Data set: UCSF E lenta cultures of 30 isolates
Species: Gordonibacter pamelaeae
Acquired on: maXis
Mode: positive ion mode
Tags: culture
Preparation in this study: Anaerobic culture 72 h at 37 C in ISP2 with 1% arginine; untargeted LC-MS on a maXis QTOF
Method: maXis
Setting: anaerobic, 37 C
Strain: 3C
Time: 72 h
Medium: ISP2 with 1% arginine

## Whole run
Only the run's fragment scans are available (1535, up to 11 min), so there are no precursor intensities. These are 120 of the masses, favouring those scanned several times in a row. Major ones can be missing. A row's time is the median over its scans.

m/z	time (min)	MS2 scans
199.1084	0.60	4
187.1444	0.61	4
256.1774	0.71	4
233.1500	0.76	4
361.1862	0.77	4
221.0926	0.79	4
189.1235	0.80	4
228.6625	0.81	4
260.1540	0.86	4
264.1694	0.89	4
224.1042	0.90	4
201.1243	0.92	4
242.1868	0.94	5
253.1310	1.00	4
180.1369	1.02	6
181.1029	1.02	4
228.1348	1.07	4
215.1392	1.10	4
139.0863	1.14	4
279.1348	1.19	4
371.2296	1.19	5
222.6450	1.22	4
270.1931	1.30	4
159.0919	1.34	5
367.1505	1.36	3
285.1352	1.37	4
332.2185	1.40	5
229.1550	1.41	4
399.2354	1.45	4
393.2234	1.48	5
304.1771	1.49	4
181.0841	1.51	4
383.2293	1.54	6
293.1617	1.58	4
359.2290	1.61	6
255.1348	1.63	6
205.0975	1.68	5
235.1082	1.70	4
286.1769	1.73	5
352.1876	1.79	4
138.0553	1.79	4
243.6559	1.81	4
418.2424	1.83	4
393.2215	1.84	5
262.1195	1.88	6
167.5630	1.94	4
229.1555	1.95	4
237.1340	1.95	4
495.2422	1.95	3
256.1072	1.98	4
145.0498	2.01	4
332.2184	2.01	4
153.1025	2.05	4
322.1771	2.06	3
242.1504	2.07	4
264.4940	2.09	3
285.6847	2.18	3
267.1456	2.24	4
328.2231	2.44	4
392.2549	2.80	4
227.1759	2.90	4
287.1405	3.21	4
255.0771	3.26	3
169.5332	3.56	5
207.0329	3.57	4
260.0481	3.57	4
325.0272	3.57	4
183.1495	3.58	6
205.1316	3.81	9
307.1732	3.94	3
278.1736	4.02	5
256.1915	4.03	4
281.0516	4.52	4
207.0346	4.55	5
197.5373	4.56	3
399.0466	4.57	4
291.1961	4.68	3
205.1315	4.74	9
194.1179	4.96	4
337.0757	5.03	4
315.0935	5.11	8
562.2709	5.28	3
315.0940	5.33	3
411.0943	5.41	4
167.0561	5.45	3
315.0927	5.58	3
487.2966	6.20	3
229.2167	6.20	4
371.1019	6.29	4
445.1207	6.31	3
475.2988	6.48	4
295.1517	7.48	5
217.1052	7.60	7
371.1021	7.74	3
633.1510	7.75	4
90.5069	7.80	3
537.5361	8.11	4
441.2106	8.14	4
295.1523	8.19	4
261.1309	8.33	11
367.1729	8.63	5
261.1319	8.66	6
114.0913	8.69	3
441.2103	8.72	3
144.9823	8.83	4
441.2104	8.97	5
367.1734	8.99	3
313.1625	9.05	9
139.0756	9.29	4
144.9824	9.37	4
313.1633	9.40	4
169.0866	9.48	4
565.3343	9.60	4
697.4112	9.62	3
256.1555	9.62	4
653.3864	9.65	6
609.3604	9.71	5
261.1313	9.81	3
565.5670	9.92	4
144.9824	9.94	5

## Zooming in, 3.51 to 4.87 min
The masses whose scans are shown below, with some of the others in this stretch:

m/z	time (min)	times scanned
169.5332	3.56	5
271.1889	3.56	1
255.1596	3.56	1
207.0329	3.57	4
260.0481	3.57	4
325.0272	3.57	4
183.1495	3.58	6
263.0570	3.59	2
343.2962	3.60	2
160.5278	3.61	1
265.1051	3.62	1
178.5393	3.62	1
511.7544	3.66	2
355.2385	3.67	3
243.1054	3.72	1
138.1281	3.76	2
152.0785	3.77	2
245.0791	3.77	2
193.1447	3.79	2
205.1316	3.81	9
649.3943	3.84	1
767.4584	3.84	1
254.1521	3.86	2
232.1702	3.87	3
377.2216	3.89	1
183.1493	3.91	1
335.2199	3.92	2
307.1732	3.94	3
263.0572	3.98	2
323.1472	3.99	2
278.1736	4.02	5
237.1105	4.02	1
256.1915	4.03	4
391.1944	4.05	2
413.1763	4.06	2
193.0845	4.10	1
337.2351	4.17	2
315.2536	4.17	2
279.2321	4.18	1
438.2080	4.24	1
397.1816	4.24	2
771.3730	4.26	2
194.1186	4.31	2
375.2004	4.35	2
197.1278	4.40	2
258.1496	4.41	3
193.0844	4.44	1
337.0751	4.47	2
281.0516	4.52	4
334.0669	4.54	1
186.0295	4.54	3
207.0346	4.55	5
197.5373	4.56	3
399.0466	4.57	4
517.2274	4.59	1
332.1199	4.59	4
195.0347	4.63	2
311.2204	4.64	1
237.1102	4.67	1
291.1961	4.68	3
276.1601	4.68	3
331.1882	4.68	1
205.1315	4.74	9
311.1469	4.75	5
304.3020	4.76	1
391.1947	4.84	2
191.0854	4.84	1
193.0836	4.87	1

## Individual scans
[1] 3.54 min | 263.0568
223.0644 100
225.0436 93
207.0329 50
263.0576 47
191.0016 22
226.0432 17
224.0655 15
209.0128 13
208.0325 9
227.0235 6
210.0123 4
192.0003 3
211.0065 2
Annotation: Likely siloxane background ion.

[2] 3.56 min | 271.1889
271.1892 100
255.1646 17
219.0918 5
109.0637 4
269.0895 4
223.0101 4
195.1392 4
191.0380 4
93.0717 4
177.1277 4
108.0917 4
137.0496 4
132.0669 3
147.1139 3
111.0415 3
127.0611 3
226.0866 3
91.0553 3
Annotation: Formula: undetermined. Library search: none.

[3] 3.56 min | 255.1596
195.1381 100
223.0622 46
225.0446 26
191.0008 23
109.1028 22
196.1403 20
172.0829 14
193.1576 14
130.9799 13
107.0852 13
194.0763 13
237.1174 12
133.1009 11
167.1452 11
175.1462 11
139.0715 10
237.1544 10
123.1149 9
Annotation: Tentative composition C14H23O4+. Much of the strong signal is not assigned to this ion.

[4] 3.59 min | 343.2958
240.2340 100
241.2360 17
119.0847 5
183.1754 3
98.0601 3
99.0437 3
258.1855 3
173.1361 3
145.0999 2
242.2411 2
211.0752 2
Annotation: Composition C19H39N2O3+; not identified further. This scan alone may not settle the call.
Peaks:
  m/z 240.2340 C15H30NO+

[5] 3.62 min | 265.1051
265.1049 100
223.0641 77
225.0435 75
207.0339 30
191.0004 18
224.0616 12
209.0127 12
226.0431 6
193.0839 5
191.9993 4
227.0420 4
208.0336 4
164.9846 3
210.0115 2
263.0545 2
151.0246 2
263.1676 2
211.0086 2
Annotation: Likely siloxane background ion.

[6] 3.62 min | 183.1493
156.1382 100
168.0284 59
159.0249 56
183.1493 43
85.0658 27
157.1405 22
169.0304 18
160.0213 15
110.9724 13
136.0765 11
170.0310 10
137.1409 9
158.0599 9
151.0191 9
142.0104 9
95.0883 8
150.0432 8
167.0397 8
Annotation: Tentative composition C10H19N2O+. Much of the strong signal is not assigned to this ion.

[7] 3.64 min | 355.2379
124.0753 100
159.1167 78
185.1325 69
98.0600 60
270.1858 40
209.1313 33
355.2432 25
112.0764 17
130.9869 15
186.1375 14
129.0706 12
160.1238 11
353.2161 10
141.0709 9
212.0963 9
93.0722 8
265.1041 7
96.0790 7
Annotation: Tentative composition C22H31N2O2+.
Peaks:
  m/z 98.0600 C5H8NO+
  m/z 112.0764 C6H10NO+
  m/z 124.0753 C7H10NO+
  m/z 129.0706 C10H9+
  m/z 141.0709 C11H9+
  m/z 159.1167 C12H15+
  m/z 185.1325 C14H17+
  m/z 270.1858 C18H24NO+ (C4H7NO lost)

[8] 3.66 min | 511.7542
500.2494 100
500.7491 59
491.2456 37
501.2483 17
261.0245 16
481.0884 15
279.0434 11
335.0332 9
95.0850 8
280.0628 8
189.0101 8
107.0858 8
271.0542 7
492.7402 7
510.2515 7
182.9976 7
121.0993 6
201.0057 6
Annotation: By mass alone: 107.0858 C8H11+, 95.0850 C7H11+. Formula: undetermined. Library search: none.

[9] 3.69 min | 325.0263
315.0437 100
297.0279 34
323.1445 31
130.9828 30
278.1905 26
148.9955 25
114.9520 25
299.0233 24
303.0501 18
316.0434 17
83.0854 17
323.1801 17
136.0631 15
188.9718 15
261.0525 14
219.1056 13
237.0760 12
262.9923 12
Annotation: By mass alone: 83.0854 C6H11+. Formula: undetermined. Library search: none.

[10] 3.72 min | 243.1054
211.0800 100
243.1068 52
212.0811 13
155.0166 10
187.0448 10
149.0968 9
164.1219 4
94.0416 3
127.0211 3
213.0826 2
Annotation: Ion C12H19O3S+, likely [M+H]+ of C12H18O3S; structure open. Class: Benzene and substituted derivatives.
Peaks:
  m/z 149.0968 C10H13O+ (C2H6O2S lost)
  m/z 155.0166 C7H7O2S+ (C5H12O lost)
  m/z 211.0800 C11H15O2S+ (CH4O lost)
  m/z 243.1068 precursor

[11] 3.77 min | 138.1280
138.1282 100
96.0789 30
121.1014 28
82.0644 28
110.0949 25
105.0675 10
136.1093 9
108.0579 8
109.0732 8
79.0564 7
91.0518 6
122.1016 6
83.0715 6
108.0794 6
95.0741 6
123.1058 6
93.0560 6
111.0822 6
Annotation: Composition C9H16N+; not identified further. This scan alone may not settle the call.

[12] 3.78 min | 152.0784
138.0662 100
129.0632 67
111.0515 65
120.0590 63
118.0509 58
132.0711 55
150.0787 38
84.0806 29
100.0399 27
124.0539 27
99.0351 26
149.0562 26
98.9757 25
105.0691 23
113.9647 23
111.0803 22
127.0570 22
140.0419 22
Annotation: Precursor loses HF to 132.0711. By mass alone: 84.0806 C5H10N+. Formula: undetermined. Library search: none.

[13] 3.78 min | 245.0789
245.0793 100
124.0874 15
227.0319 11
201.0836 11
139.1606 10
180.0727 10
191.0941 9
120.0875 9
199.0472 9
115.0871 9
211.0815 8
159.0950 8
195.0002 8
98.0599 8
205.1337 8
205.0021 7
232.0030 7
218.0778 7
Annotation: Tentative composition C12H14NaO4+. This scan alone may not settle the call.

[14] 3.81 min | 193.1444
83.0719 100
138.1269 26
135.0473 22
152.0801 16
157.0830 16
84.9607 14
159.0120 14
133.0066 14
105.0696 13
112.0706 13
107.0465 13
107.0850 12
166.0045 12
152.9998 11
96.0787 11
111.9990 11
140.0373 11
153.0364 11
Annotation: Formula: undetermined. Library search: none.

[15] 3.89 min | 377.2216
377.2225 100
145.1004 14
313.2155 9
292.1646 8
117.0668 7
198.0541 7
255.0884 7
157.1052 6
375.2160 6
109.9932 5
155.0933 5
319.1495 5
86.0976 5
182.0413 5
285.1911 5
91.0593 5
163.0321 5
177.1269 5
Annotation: Tentative composition C22H30N2NaO2+. This ion alone may not settle the call.

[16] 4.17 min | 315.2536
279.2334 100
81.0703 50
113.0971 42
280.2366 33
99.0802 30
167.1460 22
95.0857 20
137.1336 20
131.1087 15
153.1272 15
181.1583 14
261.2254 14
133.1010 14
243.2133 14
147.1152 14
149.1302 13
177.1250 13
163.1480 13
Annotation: Composition C18H35O4+; not identified further.
Peaks:
  m/z 81.0703 C6H9+
  m/z 95.0857 C7H11+
  m/z 99.0802 C6H11O+
  m/z 113.0971 C7H13O+
  m/z 133.1010 C10H13+
  m/z 137.1336 C10H17+
  m/z 153.1272 C10H17O+
  m/z 163.1480 C12H19+
  m/z 181.1583 C12H21O+
  m/z 279.2334 C18H31O2+ (2 H2O lost)

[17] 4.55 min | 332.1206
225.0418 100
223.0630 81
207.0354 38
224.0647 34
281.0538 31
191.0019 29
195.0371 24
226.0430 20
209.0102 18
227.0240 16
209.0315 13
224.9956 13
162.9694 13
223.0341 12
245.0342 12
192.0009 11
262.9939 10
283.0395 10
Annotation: Likely siloxane background ion. This scan alone may not settle the call.

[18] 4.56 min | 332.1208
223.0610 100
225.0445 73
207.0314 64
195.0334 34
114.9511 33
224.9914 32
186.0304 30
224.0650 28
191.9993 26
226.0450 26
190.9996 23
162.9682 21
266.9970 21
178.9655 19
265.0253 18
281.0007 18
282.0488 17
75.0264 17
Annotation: Likely siloxane background ion. This scan alone may not settle the call.

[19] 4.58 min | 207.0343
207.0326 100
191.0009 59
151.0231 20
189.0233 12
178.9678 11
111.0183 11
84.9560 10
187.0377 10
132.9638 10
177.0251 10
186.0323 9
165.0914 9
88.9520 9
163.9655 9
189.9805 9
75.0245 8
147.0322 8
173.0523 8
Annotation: Precursor loses H2O to 189.0233. Formula: undetermined. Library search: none.

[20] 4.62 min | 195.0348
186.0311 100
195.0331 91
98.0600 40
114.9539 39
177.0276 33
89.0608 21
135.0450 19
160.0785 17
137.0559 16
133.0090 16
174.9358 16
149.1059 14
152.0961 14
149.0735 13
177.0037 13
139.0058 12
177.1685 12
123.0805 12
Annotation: By mass alone: 89.0608 C4H9O2+. Formula: undetermined. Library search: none.

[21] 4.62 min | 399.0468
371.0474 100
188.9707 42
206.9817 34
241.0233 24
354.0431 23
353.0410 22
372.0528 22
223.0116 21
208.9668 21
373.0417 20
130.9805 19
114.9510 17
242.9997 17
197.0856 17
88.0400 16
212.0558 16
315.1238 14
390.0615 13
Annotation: Precursor loses CH2O2 to 353.0410. By mass alone: 88.0400 C3H6NO2+. Formula: undetermined. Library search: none.

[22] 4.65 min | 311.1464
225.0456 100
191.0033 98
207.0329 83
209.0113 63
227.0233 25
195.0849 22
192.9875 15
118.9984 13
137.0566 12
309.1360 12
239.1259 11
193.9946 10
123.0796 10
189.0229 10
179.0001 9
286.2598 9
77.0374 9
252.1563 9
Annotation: Likely siloxane background ion. This scan alone may not settle the call.

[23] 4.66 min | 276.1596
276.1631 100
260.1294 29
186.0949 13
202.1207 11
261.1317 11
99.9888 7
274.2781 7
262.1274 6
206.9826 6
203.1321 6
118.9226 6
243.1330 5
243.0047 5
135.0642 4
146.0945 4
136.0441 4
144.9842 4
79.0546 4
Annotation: By mass alone: 79.0546 C6H7+. Formula: undetermined. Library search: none.

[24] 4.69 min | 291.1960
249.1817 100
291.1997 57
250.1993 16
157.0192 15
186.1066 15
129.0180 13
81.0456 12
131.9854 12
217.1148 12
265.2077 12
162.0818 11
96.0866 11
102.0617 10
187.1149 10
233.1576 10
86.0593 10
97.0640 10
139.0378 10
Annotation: By mass alone: 86.0593 C4H8NO+, 81.0456 C4H5N2+. Formula: undetermined. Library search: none.

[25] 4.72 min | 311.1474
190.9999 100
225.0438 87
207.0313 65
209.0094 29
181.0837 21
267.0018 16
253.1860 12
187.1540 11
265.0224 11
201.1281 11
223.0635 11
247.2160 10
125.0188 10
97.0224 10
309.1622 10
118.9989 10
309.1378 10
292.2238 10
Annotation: Likely siloxane background ion. This scan alone may not settle the call.

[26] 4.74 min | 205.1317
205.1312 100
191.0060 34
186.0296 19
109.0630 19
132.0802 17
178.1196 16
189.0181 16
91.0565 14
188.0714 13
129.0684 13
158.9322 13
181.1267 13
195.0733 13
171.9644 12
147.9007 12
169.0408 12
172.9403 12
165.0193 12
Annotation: Precursor loses HCN to 178.1196. By mass alone: 132.0802 C9H10N+. Formula: undetermined. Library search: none.

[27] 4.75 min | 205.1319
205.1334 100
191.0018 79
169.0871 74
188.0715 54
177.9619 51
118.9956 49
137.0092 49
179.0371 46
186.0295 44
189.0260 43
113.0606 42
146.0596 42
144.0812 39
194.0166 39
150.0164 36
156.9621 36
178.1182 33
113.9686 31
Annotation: Formula: undetermined. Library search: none.

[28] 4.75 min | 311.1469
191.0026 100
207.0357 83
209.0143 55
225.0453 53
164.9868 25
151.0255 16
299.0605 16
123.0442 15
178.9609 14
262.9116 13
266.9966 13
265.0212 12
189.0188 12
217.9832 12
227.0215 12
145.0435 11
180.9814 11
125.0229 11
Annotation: Likely siloxane background ion. This scan alone may not settle the call.

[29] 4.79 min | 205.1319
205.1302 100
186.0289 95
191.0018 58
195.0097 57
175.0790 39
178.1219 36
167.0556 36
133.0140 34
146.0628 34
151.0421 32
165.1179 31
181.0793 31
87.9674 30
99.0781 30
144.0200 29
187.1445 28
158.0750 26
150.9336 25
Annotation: Precursor loses HCN to 178.1219. Formula: undetermined. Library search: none.

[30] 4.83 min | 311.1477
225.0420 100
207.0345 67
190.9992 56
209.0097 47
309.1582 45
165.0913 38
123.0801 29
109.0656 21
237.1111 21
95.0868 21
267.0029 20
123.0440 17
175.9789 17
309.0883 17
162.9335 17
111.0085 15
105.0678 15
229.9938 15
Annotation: Likely siloxane background ion. This scan alone may not settle the call.

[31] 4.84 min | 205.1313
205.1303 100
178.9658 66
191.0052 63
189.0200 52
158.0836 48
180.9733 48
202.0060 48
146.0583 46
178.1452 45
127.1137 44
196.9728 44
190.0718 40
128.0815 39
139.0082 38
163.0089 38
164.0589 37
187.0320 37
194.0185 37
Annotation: Precursor loses C3H9N to 146.0583. Formula: undetermined. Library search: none.

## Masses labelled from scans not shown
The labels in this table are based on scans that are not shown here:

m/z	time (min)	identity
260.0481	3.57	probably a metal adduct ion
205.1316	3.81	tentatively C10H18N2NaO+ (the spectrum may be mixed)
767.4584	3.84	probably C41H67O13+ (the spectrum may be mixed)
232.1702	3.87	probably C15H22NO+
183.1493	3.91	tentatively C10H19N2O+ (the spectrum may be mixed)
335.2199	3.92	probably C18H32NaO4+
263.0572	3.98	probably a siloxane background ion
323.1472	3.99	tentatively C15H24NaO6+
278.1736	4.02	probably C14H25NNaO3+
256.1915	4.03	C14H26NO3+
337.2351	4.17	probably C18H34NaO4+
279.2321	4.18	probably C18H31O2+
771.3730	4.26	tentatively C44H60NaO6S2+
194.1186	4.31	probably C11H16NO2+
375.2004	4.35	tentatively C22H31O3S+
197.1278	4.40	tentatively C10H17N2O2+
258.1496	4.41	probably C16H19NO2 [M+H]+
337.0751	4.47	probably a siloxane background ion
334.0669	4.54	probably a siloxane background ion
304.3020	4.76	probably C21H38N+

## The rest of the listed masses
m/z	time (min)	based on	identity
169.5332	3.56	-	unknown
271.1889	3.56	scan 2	unknown
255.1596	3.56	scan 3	tentatively C14H23O4+ (the spectrum may be mixed)
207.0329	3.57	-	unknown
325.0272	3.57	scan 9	unknown
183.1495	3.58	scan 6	tentatively C10H19N2O+ (the spectrum may be mixed)
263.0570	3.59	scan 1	probably a siloxane background ion
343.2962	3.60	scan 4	probably C19H39N2O3+
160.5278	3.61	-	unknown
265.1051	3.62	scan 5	probably a siloxane background ion
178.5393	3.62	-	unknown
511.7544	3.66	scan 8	unknown
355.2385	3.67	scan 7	tentatively C22H31N2O2+
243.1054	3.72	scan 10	probably C12H18O3S [M+H]+
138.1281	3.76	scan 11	probably C9H16N+
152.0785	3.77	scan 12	unknown
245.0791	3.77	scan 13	tentatively C12H14NaO4+
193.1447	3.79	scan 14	unknown
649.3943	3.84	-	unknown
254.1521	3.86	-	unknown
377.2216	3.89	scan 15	tentatively C22H30N2NaO2+
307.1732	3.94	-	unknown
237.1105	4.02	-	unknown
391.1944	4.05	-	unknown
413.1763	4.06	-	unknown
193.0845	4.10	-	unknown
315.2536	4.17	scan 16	C18H35O4+
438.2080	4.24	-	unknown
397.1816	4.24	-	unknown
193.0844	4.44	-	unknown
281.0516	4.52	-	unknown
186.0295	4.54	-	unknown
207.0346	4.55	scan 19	unknown
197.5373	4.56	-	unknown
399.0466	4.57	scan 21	unknown
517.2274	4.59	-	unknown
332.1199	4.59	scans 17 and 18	probably a siloxane background ion
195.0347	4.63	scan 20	unknown
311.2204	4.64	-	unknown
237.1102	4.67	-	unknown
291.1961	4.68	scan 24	unknown
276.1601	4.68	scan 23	unknown
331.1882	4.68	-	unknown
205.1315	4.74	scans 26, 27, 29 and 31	unknown
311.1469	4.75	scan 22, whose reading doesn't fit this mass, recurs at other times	unknown (perhaps background, or a peak's tail)
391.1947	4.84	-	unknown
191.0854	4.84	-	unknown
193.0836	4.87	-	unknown